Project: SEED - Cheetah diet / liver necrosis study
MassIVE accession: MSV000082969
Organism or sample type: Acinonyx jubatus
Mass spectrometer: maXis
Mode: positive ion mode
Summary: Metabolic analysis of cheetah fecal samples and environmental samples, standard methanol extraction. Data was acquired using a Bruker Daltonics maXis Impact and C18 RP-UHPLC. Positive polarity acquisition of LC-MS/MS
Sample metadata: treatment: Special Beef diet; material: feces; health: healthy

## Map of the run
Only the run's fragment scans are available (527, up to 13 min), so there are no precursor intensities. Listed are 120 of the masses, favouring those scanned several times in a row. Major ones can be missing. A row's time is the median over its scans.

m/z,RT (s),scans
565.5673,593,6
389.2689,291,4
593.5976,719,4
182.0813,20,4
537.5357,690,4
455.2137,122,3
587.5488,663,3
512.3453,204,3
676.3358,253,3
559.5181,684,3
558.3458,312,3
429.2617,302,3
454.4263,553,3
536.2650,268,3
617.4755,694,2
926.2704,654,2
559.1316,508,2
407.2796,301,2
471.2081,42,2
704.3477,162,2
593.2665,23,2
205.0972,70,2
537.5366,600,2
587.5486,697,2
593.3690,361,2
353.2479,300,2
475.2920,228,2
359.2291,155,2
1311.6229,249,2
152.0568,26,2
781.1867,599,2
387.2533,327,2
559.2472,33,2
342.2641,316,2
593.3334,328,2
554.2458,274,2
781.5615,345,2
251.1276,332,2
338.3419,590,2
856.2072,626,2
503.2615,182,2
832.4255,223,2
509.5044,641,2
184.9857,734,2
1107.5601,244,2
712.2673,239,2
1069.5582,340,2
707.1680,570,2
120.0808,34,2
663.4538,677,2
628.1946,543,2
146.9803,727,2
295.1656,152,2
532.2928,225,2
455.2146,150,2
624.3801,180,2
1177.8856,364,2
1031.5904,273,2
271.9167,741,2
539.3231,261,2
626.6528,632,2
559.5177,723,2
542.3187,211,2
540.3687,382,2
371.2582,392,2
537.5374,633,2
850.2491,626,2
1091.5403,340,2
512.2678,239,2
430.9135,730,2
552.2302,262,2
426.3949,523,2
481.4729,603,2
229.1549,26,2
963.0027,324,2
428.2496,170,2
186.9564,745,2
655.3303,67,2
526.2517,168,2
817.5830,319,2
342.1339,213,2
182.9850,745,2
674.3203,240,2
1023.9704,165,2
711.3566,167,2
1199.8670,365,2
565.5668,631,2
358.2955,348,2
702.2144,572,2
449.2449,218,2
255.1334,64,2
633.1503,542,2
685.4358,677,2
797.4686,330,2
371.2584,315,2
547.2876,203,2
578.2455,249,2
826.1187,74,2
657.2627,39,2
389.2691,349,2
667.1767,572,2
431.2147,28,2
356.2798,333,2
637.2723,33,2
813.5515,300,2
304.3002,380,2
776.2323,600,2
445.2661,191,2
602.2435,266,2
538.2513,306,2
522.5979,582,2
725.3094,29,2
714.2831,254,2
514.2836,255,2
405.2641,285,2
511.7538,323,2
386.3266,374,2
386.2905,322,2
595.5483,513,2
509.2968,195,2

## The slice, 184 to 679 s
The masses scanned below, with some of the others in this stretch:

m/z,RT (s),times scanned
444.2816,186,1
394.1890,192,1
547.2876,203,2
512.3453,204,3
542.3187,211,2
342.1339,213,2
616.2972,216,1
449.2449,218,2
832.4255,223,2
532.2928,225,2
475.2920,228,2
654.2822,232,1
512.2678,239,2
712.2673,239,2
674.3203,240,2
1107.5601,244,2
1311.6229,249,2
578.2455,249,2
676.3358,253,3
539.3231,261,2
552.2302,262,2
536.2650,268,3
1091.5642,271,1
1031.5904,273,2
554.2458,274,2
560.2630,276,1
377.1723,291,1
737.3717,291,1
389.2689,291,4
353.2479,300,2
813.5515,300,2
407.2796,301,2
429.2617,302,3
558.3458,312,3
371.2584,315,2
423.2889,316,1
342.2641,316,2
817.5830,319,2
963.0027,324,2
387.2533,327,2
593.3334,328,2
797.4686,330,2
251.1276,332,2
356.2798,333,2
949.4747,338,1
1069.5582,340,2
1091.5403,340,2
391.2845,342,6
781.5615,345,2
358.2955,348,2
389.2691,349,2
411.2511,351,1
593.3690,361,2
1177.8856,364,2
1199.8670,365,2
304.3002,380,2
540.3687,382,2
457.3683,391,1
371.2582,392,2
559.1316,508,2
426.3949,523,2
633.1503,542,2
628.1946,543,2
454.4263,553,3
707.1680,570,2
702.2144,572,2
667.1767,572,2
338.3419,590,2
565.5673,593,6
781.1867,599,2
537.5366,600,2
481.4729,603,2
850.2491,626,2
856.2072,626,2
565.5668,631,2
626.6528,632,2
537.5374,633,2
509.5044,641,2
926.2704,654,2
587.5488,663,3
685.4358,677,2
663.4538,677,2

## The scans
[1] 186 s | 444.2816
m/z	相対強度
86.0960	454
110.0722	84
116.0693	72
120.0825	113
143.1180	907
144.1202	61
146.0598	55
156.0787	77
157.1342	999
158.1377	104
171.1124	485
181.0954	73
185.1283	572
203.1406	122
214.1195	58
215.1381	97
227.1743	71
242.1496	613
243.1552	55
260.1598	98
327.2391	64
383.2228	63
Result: C20H38N5O6+; most likely C20H37N5O6 as [M+H]+. No structure assigned. Class: Polypeptides.
Assigned peaks: 86.0960 C5H12N+; 143.1180 C7H15N2O+; 146.0598 C9H8NO+; 157.1342 C8H17N2O+; 171.1124 C8H15N2O2+; 185.1283 C9H17N2O2+; 214.1195 C9H16N3O3+; 242.1496 C11H20N3O3+; 260.1598 C11H22N3O4+ loss of C9H16N2O2; 327.2391 C16H31N4O3+ loss of C4H7NO3

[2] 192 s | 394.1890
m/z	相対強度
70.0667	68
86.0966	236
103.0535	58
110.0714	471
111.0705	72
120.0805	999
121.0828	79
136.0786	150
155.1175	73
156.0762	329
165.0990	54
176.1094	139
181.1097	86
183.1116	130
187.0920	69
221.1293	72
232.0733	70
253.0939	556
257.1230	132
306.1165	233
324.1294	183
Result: Low-mass fragments fit 155.1175 C8H15N2O+, 120.0805 C8H10N+, 110.0714 C5H8N3+, 86.0966 C5H12N+. Commonly read as 120.0805 (phenylalanine immonium), 110.0714 (histidine immonium), 86.0966 (leucine or isoleucine immonium), though other structures fit.

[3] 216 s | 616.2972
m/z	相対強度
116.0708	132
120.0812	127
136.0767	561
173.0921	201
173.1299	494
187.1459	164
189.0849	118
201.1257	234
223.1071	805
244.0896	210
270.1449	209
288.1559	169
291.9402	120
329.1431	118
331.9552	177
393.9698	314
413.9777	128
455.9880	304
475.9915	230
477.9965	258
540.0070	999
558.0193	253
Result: Ion formula probably C30H42N5O9+.

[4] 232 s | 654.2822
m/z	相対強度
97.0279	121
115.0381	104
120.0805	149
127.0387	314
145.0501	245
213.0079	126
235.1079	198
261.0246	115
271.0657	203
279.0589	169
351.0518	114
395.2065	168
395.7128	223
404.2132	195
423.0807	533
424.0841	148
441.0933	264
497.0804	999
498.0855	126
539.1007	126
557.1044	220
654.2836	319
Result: Low-mass fragments fit 127.0387 C6H7O3+, 120.0805 C8H10N+.

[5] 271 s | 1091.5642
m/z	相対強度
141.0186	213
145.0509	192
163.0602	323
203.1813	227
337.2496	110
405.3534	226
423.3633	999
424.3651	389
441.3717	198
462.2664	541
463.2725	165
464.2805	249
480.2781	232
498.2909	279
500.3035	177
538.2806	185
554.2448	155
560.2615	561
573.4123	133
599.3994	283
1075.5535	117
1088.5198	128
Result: [M+H]+ of C53H86O23; a weak lead is CC1(C)CC2C3=CCC4C5(C)CCC(OC6OC(C(=O)O)C(O)C(O)C6OC6OC(CO)C(O)C(O)C6OC6OC(CO)C(O)C(O)C6O)C(C)(CO)C5CCC4(C)C3(C)CCC2(C)CC1OC1OCC(O)C(O)C1O or something close to it.

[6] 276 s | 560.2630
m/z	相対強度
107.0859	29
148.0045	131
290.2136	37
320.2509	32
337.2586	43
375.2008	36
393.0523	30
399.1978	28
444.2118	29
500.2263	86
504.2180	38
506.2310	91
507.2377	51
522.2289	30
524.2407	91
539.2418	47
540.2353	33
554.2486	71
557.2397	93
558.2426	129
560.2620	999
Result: Losses from the precursor: 2 H2O to 524.2407, 3 H2O to 506.2310. Low-mass fragments fit 107.0859 C8H11+.

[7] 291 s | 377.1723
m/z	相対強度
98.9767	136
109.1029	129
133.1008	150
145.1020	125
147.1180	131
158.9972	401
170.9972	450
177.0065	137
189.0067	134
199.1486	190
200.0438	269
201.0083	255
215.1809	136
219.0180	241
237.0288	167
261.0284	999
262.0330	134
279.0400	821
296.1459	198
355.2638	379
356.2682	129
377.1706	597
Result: Low-mass fragments fit 133.1008 C10H13+.

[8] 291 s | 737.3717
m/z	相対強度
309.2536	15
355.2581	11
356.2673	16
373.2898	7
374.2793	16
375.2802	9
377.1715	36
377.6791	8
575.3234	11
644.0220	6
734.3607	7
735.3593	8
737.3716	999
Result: Ion formula probably C36H58NaO14+. This ion alone may not settle the call.

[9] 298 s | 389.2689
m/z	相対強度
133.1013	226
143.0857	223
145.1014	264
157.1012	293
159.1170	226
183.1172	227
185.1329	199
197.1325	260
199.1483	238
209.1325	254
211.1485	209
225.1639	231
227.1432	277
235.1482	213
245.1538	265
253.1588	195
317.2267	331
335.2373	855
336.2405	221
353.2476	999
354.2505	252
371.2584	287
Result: The ion is C24H37O4+. Class: Steroids and steroid derivatives.
Assigned peaks: 133.1013 C10H13+; 143.0857 C11H11+; 145.1014 C11H13+; 157.1012 C12H13+; 159.1170 C12H15+; 183.1172 C14H15+; 185.1329 C14H17+; 197.1325 C15H17+ loss of C9H20O4; 199.1483 C15H19+ loss of C9H18O4; 209.1325 C16H17+; 211.1485 C16H19+ loss of C8H18O4; 225.1639 C17H21+ loss of C7H16O4; 227.1432 C16H19O+ loss of C8H18O3; 245.1538 C16H21O2+ loss of C8H16O2; 317.2267 C24H29+; 335.2373 C24H31O+ loss of 3 H2O; 353.2476 C24H33O2+ loss of 2 H2O; 371.2584 C24H35O3+ loss of H2O

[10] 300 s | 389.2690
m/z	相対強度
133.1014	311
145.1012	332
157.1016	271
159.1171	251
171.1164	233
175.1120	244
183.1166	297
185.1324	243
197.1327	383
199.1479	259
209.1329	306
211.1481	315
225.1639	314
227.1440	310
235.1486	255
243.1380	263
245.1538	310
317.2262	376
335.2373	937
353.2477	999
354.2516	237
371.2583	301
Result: The ion is C24H37O4+. Class: Steroids and steroid derivatives.
Assigned peaks: 133.1014 C10H13+; 145.1012 C11H13+; 157.1016 C12H13+; 159.1171 C12H15+; 171.1164 C13H15+; 175.1120 C12H15O+; 183.1166 C14H15+; 185.1324 C14H17+; 197.1327 C15H17+ loss of C9H20O4; 199.1479 C15H19+ loss of C9H18O4; 209.1329 C16H17+; 211.1481 C16H19+ loss of C8H18O4; 225.1639 C17H21+ loss of C7H16O4; 227.1440 C16H19O+ loss of C8H18O3; 243.1380 C16H19O2+ loss of C8H18O2; 245.1538 C16H21O2+ loss of C8H16O2; 317.2262 C24H29+; 335.2373 C24H31O+ loss of 3 H2O; 353.2477 C24H33O2+ loss of 2 H2O; 371.2583 C24H35O3+ loss of H2O

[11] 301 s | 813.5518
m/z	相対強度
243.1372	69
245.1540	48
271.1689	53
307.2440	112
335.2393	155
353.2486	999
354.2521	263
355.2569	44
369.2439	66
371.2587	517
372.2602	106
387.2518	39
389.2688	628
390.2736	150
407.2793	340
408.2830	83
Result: The ion is C48H77O10+. Class: Steroids and steroid derivatives.
Assigned peaks: 243.1372 C16H19O2+; 245.1540 C16H21O2+; 271.1689 C18H23O2+; 353.2486 C24H33O2+; 371.2587 C24H35O3+; 389.2688 C24H37O4+; 407.2793 C24H39O5+

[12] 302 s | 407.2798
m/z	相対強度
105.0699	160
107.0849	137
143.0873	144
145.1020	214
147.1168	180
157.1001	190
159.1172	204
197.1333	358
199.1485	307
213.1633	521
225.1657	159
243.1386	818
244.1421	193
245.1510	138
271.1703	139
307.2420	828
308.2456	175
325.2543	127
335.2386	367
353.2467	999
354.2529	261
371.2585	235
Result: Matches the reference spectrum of 3-alpha-7-beta-12-keto. Formula C24H38O5, ion [M+H]+, structure CC(CCC(=O)O)C1CCC2C3C(O)CC4CC(O)CCC4(C)C3CC(=O)C12C. Compound class: Lipids and lipid-like molecules / Steroids and steroid derivatives.
Assigned peaks: 105.0699 C8H9+; 107.0849 C8H11+; 145.1020 C11H13+; 147.1168 C11H15+; 159.1172 C12H15+; 197.1333 C15H17+; 199.1485 C15H19+; 213.1633 C16H21+ loss of C8H18O5; 307.2420 C23H31+; 353.2467 C24H33O2+ loss of 3 H2O; 371.2585 C24H35O3+ loss of 2 H2O

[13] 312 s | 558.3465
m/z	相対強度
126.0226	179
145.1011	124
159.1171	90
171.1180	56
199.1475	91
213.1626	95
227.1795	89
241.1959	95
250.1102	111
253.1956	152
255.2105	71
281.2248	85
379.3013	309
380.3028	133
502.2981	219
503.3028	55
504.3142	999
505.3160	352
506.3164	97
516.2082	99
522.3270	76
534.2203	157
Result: C29H52NO7S+; most likely C29H51NO7S as [M+H]+. No structure assigned. Class: Steroids and steroid derivatives.
Assigned peaks: 126.0226 C2H8NO3S+; 145.1011 C11H13+; 159.1171 C12H15+; 199.1475 C15H19+; 227.1795 C17H23+; 241.1959 C18H25+; 250.1102 C10H20NO4S+; 253.1956 C19H25+; 255.2105 C19H27+; 504.3142 C29H46NO4S+ loss of 3 H2O
Structure candidates for C29H51NO7S [M+H]+, most likely first: CC(CCCC(C)C1CCC2C3C(O)CC4CC(O)CCC4(C)C3CC(O)C12C)C(=O)NCCS(=O)(=O)O: 44%; something else: 56%

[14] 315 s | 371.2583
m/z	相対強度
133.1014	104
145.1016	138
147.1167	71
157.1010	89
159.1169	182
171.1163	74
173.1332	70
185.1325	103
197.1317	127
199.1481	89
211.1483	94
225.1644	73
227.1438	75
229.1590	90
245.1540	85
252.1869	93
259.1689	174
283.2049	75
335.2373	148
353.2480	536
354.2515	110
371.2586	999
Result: The ion is C24H35O3+. Class: Steroids and steroid derivatives.
Assigned peaks: 133.1014 C10H13+; 145.1016 C11H13+; 147.1167 C11H15+; 157.1010 C12H13+; 159.1169 C12H15+; 171.1163 C13H15+; 173.1332 C13H17+ loss of C11H18O3; 185.1325 C14H17+ loss of C10H18O3; 197.1317 C15H17+ loss of C9H18O3; 199.1481 C15H19+ loss of C9H16O3; 211.1483 C16H19+ loss of C8H16O3; 225.1644 C17H21+ loss of C7H14O3; 227.1438 C16H19O+ loss of C8H16O2; 229.1590 C16H21O+ loss of C8H14O2; 245.1540 C16H21O2+ loss of C8H14O; 252.1869 C19H24+•; 259.1689 C17H23O2+ loss of C7H12O; 283.2049 C20H27O+ loss of C4H8O2; 335.2373 C24H31O+ loss of 2 H2O; 353.2480 C24H33O2+ loss of H2O; 371.2586 precursor

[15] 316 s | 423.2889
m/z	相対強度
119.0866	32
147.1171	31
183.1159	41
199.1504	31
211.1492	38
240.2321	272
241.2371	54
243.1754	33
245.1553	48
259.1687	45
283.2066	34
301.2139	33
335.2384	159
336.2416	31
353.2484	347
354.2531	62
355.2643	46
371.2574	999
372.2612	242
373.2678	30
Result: Ion formula probably C20H43N2O5S+.

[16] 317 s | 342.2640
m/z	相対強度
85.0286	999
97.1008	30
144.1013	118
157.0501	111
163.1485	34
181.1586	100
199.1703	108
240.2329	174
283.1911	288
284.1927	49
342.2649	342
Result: CAR 12:1, C19H35NO4, [M+H]+; acylcarnitine by its class-specific fragments.
Assigned peaks: 85.0286 C4H5O2+; 144.1013 C7H14NO2+ loss of C12H22O2; 157.0501 C7H9O4+ loss of C12H27N; 181.1586 C12H21O+ loss of C7H15NO3; 199.1703 C12H23O2+ loss of C7H13NO2; 240.2329 C15H30NO+ loss of C4H6O3; 283.1911 C16H27O4+ loss of C3H9N; 342.2649 precursor

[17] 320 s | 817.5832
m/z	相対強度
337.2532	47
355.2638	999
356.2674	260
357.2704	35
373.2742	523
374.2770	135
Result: The ion is C48H81O10+. Class: Steroids and steroid derivatives.
Assigned peaks: 337.2532 C24H33O+; 355.2638 C24H35O2+; 373.2742 C24H37O3+

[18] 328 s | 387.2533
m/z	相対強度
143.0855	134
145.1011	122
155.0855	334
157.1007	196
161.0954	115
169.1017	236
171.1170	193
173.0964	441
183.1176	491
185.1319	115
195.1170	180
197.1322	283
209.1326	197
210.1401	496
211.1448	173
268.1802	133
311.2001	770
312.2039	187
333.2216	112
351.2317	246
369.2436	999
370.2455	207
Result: The ion is C24H35O4+. Class: Steroids and steroid derivatives.
Assigned peaks: 143.0855 C11H11+; 145.1011 C11H13+; 155.0855 C12H11+; 157.1007 C12H13+; 161.0954 C11H13O+; 169.1017 C13H13+; 171.1170 C13H15+; 173.0964 C12H13O+; 183.1176 C14H15+; 185.1319 C14H17+; 195.1170 C15H15+ loss of C9H20O4; 197.1322 C15H17+ loss of C9H18O4; 209.1326 C16H17+ loss of C8H18O4; 210.1401 C16H18+•; 311.2001 C21H27O2+ loss of C3H8O2; 333.2216 C24H29O+ loss of 3 H2O; 351.2317 C24H31O2+ loss of 2 H2O; 369.2436 C24H33O3+ loss of H2O

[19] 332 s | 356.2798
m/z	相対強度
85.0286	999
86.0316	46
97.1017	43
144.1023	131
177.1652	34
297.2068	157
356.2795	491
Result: Level 3: CAR 13:1 | C20H37NO4 | [M+H]+.
Assigned peaks: 85.0286 C4H5O2+; 97.1017 C7H13+; 144.1023 C7H14NO2+; 297.2068 C17H29O4+ loss of C3H9N; 356.2795 precursor

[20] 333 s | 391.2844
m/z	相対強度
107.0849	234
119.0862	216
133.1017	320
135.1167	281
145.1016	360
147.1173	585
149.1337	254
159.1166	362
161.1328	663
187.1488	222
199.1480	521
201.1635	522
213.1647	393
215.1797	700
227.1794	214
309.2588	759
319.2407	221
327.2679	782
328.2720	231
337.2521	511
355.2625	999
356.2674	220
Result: [M+H]+, C24H38O4, C1CC2(C)C(CCC3C2CC(=O)C2(C)C(C(C)CCC(=O)O)CCC32)CC1O, 12-Ketolithocholic acid [level 2].
Assigned peaks: 107.0849 C8H11+; 119.0862 C9H11+; 133.1017 C10H13+; 135.1167 C10H15+; 145.1016 C11H13+; 147.1173 C11H15+; 159.1166 C12H15+; 161.1328 C12H17+; 187.1488 C14H19+; 199.1480 C15H19+ loss of C9H20O4; 201.1635 C15H21+ loss of C9H18O4; 213.1647 C16H21+ loss of C8H18O4; 215.1797 C16H23+ loss of C8H16O4; 227.1794 C17H23+ loss of C7H16O4; 309.2588 C23H33+; 327.2679 C23H35O+ loss of CH2O2 + H2O; 337.2521 C24H33O+ loss of 3 H2O; 355.2625 C24H35O2+ loss of 2 H2O

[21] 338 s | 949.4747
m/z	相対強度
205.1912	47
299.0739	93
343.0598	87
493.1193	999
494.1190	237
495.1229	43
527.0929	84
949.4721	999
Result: [M+Na]+ of C47H74O18; a weak lead is CC1(C)CCC2(C(=O)O)CCC3(C)C(=CCC4C5(C)CCC(OC6OC(C(=O)O)C(O)C(OC7OCC(O)C(O)C7O)C6OC6OC(CO)C(O)C(O)C6O)C(C)(C)C5CCC43C)C2C1 or something close to it.
Assigned peaks: 299.0739 C11H16NaO8+; 343.0598 C21H11O5+; 949.4721 precursor
Structure candidates for C47H74O18 [M+Na]+, most likely first: CC1(C)CCC2(C(=O)O)CCC3(C)C(=CCC4C5(C)CCC(OC6OC(C(=O)O)C(O)C(OC7OCC(O)C(O)C7O)C6OC6OC(CO)C(O)C(O)C6O)C(C)(C)C5CCC43C)C2C1: 43%; Durupcoside B, CC1(C)CCC2(C(=O)O)CCC3(C)C(=CCC4C5(C)CCC(OC6OC(C(=O)O)C(O)C(OC7OC(CO)C(O)C(O)C7O)C6OC6OCC(O)C(O)C6O)C(C)(C)C5CCC43C)C2C1: 6%; Durupcoside A, CC1(C)CCC2(C(=O)O)CCC3(C)C(=CCC4C5(C)CCC(OC6OC(C(=O)O)C(OC7OC(CO)C(O)C7O)C(O)C6OC6OC(CO)C(O)C(O)C6O)C(C)(C)C5CCC43C)C2C1: 6%; CC1(C)CCC2(C(=O)O)CCC3(C)C(=CCC4C5(C)CCC(OC6OC(C(=O)O)C(OC7OC(CO)C(O)C7O)C(OC7OC(CO)C(O)C(O)C7O)C6O)C(C)(C)C5CCC43C)C2C1: 5%; CC1(C)CCC2(C(=O)O)CCC3(C)C(=CCC4C5(C)CCC(OC6OC(C(=O)O)C(OC7OCC(O)C(O)C7O)C(O)C6OC6OC(CO)C(O)C(O)C6O)C(C)(C)C5CCC43C)C2C1: 5%; something else: 35%

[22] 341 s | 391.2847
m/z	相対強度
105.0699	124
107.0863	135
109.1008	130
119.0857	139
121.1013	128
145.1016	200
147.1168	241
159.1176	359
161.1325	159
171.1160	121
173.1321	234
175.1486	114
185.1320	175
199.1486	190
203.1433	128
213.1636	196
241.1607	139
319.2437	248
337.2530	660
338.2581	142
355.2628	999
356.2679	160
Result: The ion is C24H39O4+. Class: Steroids and steroid derivatives.
Assigned peaks: 105.0699 C8H9+; 107.0863 C8H11+; 109.1008 C8H13+; 119.0857 C9H11+; 121.1013 C9H13+; 145.1016 C11H13+; 147.1168 C11H15+; 159.1176 C12H15+; 161.1325 C12H17+; 171.1160 C13H15+; 173.1321 C13H17+; 175.1486 C13H19+; 185.1320 C14H17+; 199.1486 C15H19+ loss of C9H20O4; 203.1433 C14H19O+ loss of C10H20O3; 213.1636 C16H21+ loss of C8H18O4; 337.2530 C24H33O+ loss of 3 H2O; 355.2628 C24H35O2+ loss of 2 H2O

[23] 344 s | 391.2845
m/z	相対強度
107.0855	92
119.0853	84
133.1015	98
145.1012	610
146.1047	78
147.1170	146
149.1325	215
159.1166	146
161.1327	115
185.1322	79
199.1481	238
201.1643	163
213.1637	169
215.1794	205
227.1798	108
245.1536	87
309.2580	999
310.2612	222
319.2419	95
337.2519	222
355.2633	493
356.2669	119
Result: [M+H]+, C24H38O4, CC(CCC(=O)O)C1CCC2C3CCC4CC(O)CCC4(C)C3CC(=O)C12C, 12-Ketolithocholic acid [level 2]. Compound class: Lipids and lipid-like molecules > Steroids and steroid derivatives.
Assigned peaks: 107.0855 C8H11+; 119.0853 C9H11+; 133.1015 C10H13+; 145.1012 C11H13+; 147.1170 C11H15+; 149.1325 C11H17+; 159.1166 C12H15+; 161.1327 C12H17+; 185.1322 C14H17+; 199.1481 C15H19+ loss of C9H20O4; 201.1643 C15H21+ loss of C9H18O4; 213.1637 C16H21+ loss of C8H18O4; 215.1794 C16H23+ loss of C8H16O4; 227.1798 C17H23+ loss of C7H16O4; 245.1536 C16H21O2+ loss of C8H18O2; 309.2580 C23H33+; 319.2419 C24H31+; 337.2519 C24H33O+ loss of 3 H2O; 355.2633 C24H35O2+ loss of 2 H2O

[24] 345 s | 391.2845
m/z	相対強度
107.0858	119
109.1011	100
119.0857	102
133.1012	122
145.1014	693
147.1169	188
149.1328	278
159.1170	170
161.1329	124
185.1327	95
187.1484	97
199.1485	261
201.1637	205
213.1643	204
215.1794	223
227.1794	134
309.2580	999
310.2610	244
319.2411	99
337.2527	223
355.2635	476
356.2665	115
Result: 12-Ketolithocholic acid, C24H38O4, [M+H]+, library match (level 2). SMILES CC(CCC(=O)O)C1CCC2C3CCC4CC(O)CCC4(C)C3CC(=O)C12C.
Assigned peaks: 107.0858 C8H11+; 109.1011 C8H13+; 119.0857 C9H11+; 133.1012 C10H13+; 145.1014 C11H13+; 147.1169 C11H15+; 149.1328 C11H17+; 159.1170 C12H15+; 161.1329 C12H17+; 185.1327 C14H17+; 187.1484 C14H19+; 199.1485 C15H19+ loss of C9H20O4; 201.1637 C15H21+ loss of C9H18O4; 213.1643 C16H21+ loss of C8H18O4; 215.1794 C16H23+ loss of C8H16O4; 227.1794 C17H23+ loss of C7H16O4; 309.2580 C23H33+; 319.2411 C24H31+; 337.2527 C24H33O+ loss of 3 H2O; 355.2635 C24H35O2+ loss of 2 H2O

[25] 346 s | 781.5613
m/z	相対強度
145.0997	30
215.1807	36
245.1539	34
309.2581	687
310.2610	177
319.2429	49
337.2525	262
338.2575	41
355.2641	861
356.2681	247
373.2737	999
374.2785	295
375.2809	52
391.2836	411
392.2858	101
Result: This mass peaks at the same time as that of scan 20, and together they fit one molecule, C24H38O4, as [M+H]+ there and [2M+H]+ here. So this ion is probably C48H77O8+.
Assigned peaks: 309.2581 C23H33+; 319.2429 C24H31+; 337.2525 C24H33O+; 355.2641 C24H35O2+; 373.2737 C24H37O3+; 391.2836 C24H39O4+

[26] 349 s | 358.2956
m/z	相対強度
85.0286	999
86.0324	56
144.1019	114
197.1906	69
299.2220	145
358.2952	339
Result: Lipid: CAR 13:0 (C20H39NO4, [M+H]+).
Assigned peaks: 85.0286 C4H5O2+; 144.1019 C7H14NO2+; 197.1906 C13H25O+ loss of C7H15NO3; 299.2220 C17H31O4+ loss of C3H9N; 358.2952 precursor

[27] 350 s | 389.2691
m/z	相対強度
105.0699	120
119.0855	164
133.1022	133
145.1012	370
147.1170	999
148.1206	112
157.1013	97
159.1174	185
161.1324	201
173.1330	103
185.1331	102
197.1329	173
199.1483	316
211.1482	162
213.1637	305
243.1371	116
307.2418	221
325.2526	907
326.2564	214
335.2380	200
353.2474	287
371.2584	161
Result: The ion is C24H37O4+. Class: Steroids and steroid derivatives.
Assigned peaks: 105.0699 C8H9+; 119.0855 C9H11+; 145.1012 C11H13+; 147.1170 C11H15+; 157.1013 C12H13+; 159.1174 C12H15+; 161.1324 C12H17+; 173.1330 C13H17+; 185.1331 C14H17+; 197.1329 C15H17+ loss of C9H20O4; 199.1483 C15H19+ loss of C9H18O4; 211.1482 C16H19+ loss of C8H18O4; 213.1637 C16H21+ loss of C8H16O4; 243.1371 C16H19O2+ loss of C8H18O2; 307.2418 C23H31+; 325.2526 C23H33O+ loss of CH2O2 + H2O; 335.2380 C24H31O+ loss of 3 H2O; 353.2474 C24H33O2+ loss of 2 H2O; 371.2584 C24H35O3+ loss of H2O

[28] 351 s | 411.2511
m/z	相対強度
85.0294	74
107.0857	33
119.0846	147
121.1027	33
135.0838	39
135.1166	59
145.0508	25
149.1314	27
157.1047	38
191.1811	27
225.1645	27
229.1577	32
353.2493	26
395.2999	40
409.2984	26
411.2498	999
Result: [M+Na]+ of C24H36O4; best candidate, uncertain: 3,12-Diketocholanic acid, CC(CCC(=O)O)C1CCC2C3CCC4CC(=O)CCC4(C)C3CC(=O)C12C. Class: Steroids and steroid derivatives. A better scan would help confirm this.
Assigned peaks: 85.0294 C4H5O2+; 107.0857 C8H11+; 119.0846 C9H11+; 135.1166 C10H15+; 225.1645 C17H21+ loss of C7H15NaO4; 411.2498 precursor
Structure candidates for C24H36O4 [M+Na]+, most likely first: 3,12-Diketocholanic acid, CC(CCC(=O)O)C1CCC2C3CCC4CC(=O)CCC4(C)C3CC(=O)C12C: 56%; CC(C=CC(=O)O)C1CCC2C3C(=O)CC4CC(O)CCC4(C)C3CCC12C: 6%; something else: 38%

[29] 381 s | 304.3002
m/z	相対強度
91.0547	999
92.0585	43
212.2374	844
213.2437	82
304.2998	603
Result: [M]+ of C21H38N: Benzododecinium, CCCCCCCCCCCC[N+](C)(C)Cc1ccccc1, or an isomer much like it. Class: Benzene and substituted derivatives.
Assigned peaks: 91.0547 C7H7+; 212.2374 C14H30N+ loss of C7H8; 304.2998 precursor

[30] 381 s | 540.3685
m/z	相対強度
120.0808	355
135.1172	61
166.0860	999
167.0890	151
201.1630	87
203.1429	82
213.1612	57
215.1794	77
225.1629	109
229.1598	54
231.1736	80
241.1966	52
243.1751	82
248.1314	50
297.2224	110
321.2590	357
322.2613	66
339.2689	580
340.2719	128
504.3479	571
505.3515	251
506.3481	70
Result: Level 2: Phe-DCA | C33H49NO5 | [M+H]+ | CC(CCC(=O)NC(Cc1ccccc1)C(=O)O)C1CCC2C3CCC4CC(O)CCC4(C)C3CC(O)C12C Alternative with the same formula: Phenylalanine conjugated chenodeoxycholic acid (CC(CCC(=O)NC(Cc1ccccc1)C(=O)O)C1CCC2C3C(O)CC4CC(O)CCC4(C)C3CCC12C).
Assigned peaks: 120.0808 C8H10N+; 135.1172 C10H15+; 166.0860 C9H12NO2+; 201.1630 C15H21+; 203.1429 C14H19O+; 215.1794 C16H23+; 225.1629 C17H21+; 231.1736 C16H23O+; 243.1751 C17H23O+; 339.2689 C24H35O+; 504.3479 C33H46NO3+ loss of 2 H2O

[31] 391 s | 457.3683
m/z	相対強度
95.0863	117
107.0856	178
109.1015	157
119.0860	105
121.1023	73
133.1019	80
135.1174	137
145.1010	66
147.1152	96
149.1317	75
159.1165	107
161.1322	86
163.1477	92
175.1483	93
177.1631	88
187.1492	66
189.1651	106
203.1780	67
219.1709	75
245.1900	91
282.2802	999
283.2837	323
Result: C30H49O3+; most likely C30H48O3 as [M+H]+. No structure assigned. Much of the strong signal is not assigned to this ion.

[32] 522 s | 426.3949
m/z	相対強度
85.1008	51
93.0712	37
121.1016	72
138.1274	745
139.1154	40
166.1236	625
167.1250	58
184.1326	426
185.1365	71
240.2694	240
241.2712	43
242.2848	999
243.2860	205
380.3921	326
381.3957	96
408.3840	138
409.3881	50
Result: C26H52NO3+; most likely C26H51NO3 as [M+H]+. No structure assigned. Class: Fatty Acyls.
Assigned peaks: 85.1008 C6H13+; 121.1016 C9H13+; 138.1274 C9H16N+; 166.1236 C10H16NO+; 184.1326 C10H18NO2+; 240.2694 C16H34N+ loss of C10H18O3; 242.2848 C16H36N+ loss of C10H16O3; 408.3840 C26H50NO2+ loss of H2O
Structure candidates for C26H51NO3 [M+H]+, most likely first: CCCCCCCCCCCCCCCCNC(=O)CCCCCCCCC(=O)O (in silico): 18%; something else: 82%

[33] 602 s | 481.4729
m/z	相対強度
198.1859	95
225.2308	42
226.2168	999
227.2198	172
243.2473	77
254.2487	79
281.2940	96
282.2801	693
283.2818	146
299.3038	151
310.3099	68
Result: C30H61N2O2+; most likely C30H60N2O2 as [M+H]+. No structure assigned.
Assigned peaks: 198.1859 C12H24NO+; 226.2168 C14H28NO+; 254.2487 C16H32NO+; 282.2801 C18H36NO+ loss of C12H25NO; 310.3099 C20H40NO+ loss of C10H21NO
Structure candidates for C30H60N2O2 [M+H]+, most likely first: CCCCCCCCCCCCCCCC(=O)NCCNC(=O)CCCCCCCCCCC (in silico): 18%; something else: 82%

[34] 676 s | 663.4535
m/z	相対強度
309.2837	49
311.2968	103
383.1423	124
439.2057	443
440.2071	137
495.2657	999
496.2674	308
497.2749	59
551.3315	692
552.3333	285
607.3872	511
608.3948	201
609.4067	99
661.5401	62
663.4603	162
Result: Putatively Tris(2,4-di-tert-butylphenyl)phosphate (C42H63O4P, [M+H]+): c1c(C(C)(C)C)ccc(OP(=O)(Oc2ccc(C(C)(C)C)cc2C(C)(C)C)Oc2ccc(C(C)(C)C)cc2C(C)(C)C)c1C(C)(C)C.
Assigned peaks: 495.2657 C30H40O4P+ loss of C12H24; 663.4603 precursor

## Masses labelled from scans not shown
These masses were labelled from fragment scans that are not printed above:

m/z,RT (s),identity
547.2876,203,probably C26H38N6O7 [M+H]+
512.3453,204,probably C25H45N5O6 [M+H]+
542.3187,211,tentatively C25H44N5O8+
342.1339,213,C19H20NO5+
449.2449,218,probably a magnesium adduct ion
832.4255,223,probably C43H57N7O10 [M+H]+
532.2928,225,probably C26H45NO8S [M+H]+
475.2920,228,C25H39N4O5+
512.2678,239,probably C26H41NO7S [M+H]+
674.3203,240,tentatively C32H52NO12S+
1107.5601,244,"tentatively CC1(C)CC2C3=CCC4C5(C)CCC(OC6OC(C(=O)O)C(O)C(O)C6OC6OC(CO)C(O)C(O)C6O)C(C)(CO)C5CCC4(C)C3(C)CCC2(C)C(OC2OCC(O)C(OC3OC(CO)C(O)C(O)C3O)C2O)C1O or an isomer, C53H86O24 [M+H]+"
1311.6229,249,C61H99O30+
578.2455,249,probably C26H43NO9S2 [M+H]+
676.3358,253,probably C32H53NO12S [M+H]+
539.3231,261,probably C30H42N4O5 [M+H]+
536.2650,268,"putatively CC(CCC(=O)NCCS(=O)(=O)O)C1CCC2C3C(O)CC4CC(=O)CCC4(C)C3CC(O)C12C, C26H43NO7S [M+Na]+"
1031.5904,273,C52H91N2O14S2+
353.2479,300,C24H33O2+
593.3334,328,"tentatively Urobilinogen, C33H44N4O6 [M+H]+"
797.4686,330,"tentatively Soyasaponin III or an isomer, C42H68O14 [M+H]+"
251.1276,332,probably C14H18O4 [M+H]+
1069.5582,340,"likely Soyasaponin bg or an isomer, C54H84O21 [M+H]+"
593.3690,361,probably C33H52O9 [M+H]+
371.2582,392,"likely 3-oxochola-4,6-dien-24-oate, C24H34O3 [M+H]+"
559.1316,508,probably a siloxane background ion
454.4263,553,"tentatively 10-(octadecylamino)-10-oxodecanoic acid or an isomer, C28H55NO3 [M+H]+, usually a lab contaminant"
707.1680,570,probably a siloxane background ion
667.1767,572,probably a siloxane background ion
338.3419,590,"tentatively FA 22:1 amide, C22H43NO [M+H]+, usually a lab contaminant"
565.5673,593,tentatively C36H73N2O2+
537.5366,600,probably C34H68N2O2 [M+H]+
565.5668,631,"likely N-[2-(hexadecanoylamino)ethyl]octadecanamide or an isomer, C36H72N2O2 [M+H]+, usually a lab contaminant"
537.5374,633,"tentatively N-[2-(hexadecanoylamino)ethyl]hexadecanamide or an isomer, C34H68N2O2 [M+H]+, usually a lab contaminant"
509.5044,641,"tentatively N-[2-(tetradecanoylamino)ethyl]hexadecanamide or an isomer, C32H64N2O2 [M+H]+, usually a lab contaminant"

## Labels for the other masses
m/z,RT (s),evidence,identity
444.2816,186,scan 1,probably C20H37N5O6 [M+H]+
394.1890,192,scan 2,no label
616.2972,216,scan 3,tentatively C30H42N5O9+
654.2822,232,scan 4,no label
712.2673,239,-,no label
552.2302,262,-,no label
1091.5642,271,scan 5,"tentatively CC1(C)CC2C3=CCC4C5(C)CCC(OC6OC(C(=O)O)C(O)C(O)C6OC6OC(CO)C(O)C(O)C6OC6OC(CO)C(O)C(O)C6O)C(C)(CO)C5CCC4(C)C3(C)CCC2(C)CC1OC1OCC(O)C(O)C1O or an isomer, C53H86O23 [M+H]+"
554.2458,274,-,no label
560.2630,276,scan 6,no label
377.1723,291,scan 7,no label
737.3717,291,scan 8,tentatively C36H58NaO14+
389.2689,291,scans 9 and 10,C24H37O4+
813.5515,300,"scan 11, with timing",probably [2M+H]+ of the molecule that gives 407.2796 (putatively 3-alpha-7-beta-12-keto)
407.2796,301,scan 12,"putatively 3-alpha-7-beta-12-keto, C24H38O5 [M+H]+"
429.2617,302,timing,probably [M+Na]+ of the molecule that gives 407.2796 (putatively 3-alpha-7-beta-12-keto)
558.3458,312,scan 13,probably C29H51NO7S [M+H]+
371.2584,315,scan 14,C24H35O3+
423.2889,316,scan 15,tentatively C20H43N2O5S+
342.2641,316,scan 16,"CAR 12:1, C19H35NO4 [M+H]+"
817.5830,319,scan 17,C48H81O10+
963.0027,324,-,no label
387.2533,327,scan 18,C24H35O4+
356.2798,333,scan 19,"CAR 13:1, C20H37NO4 [M+H]+"
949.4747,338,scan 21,"tentatively CC1(C)CCC2(C(=O)O)CCC3(C)C(=CCC4C5(C)CCC(OC6OC(C(=O)O)C(O)C(OC7OCC(O)C(O)C7O)C6OC6OC(CO)C(O)C(O)C6O)C(C)(C)C5CCC43C)C2C1 or an isomer, C47H74O18 [M+Na]+"
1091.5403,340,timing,probably [M+Na]+ of the molecule that gives 1069.5582 (likely Soyasaponin bg or an isomer)
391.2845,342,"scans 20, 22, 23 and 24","putatively 12-Ketolithocholic acid, C24H38O4 [M+H]+"
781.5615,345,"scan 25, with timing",probably [2M+H]+ of the molecule that gives 391.2845 (putatively 12-Ketolithocholic acid)
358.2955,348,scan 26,"CAR 13:0, C20H39NO4 [M+H]+"
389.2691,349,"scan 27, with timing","probably [M+H]+ of the molecule that gives 411.2511 (tentatively 3,12-Diketocholanic acid)"
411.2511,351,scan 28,"tentatively 3,12-Diketocholanic acid, C24H36O4 [M+Na]+"
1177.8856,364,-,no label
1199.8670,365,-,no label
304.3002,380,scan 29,"Benzododecinium or an isomer, C21H38N [M]+, usually a lab contaminant"
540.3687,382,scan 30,"putatively Phe-DCA or an isomer, C33H49NO5 [M+H]+"
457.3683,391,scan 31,probably C30H48O3 [M+H]+ (the spectrum may be mixed)
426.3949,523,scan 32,probably C26H51NO3 [M+H]+
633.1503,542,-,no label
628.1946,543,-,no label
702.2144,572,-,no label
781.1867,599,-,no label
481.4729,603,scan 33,probably C30H60N2O2 [M+H]+
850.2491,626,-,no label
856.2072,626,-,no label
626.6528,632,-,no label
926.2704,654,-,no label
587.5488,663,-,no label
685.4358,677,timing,"probably [M+Na]+ of the molecule that gives 663.4538 (putatively Tris(2,4-di-tert-butylphenyl)phosphate), usually a lab contaminant"
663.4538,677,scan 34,"putatively Tris(2,4-di-tert-butylphenyl)phosphate, C42H63O4P [M+H]+, usually a lab contaminant"

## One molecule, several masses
- At 301 s, 3 masses probably come from one molecule, putatively 3-alpha-7-beta-12-keto (C24H38O5): 407.2796 [M+H]+, 429.2617 [M+Na]+ and 813.5515 [2M+H]+.
- At 340 s, 2 masses probably come from one molecule, likely Soyasaponin bg or an isomer (C54H84O21): 1069.5582 [M+H]+ and 1091.5403 [M+Na]+.
- At 342 s, 2 masses probably come from one molecule, putatively 12-Ketolithocholic acid (C24H38O4): 391.2845 [M+H]+ and 781.5615 [2M+H]+.
- At 351 s, 2 masses probably come from one molecule, tentatively 3,12-Diketocholanic acid (C24H36O4): 411.2511 [M+Na]+ and 389.2691 [M+H]+.
- At 677 s, 2 masses probably come from one molecule, putatively Tris(2,4-di-tert-butylphenyl)phosphate (C42H63O4P), usually a lab contaminant: 663.4538 [M+H]+ and 685.4358 [M+Na]+.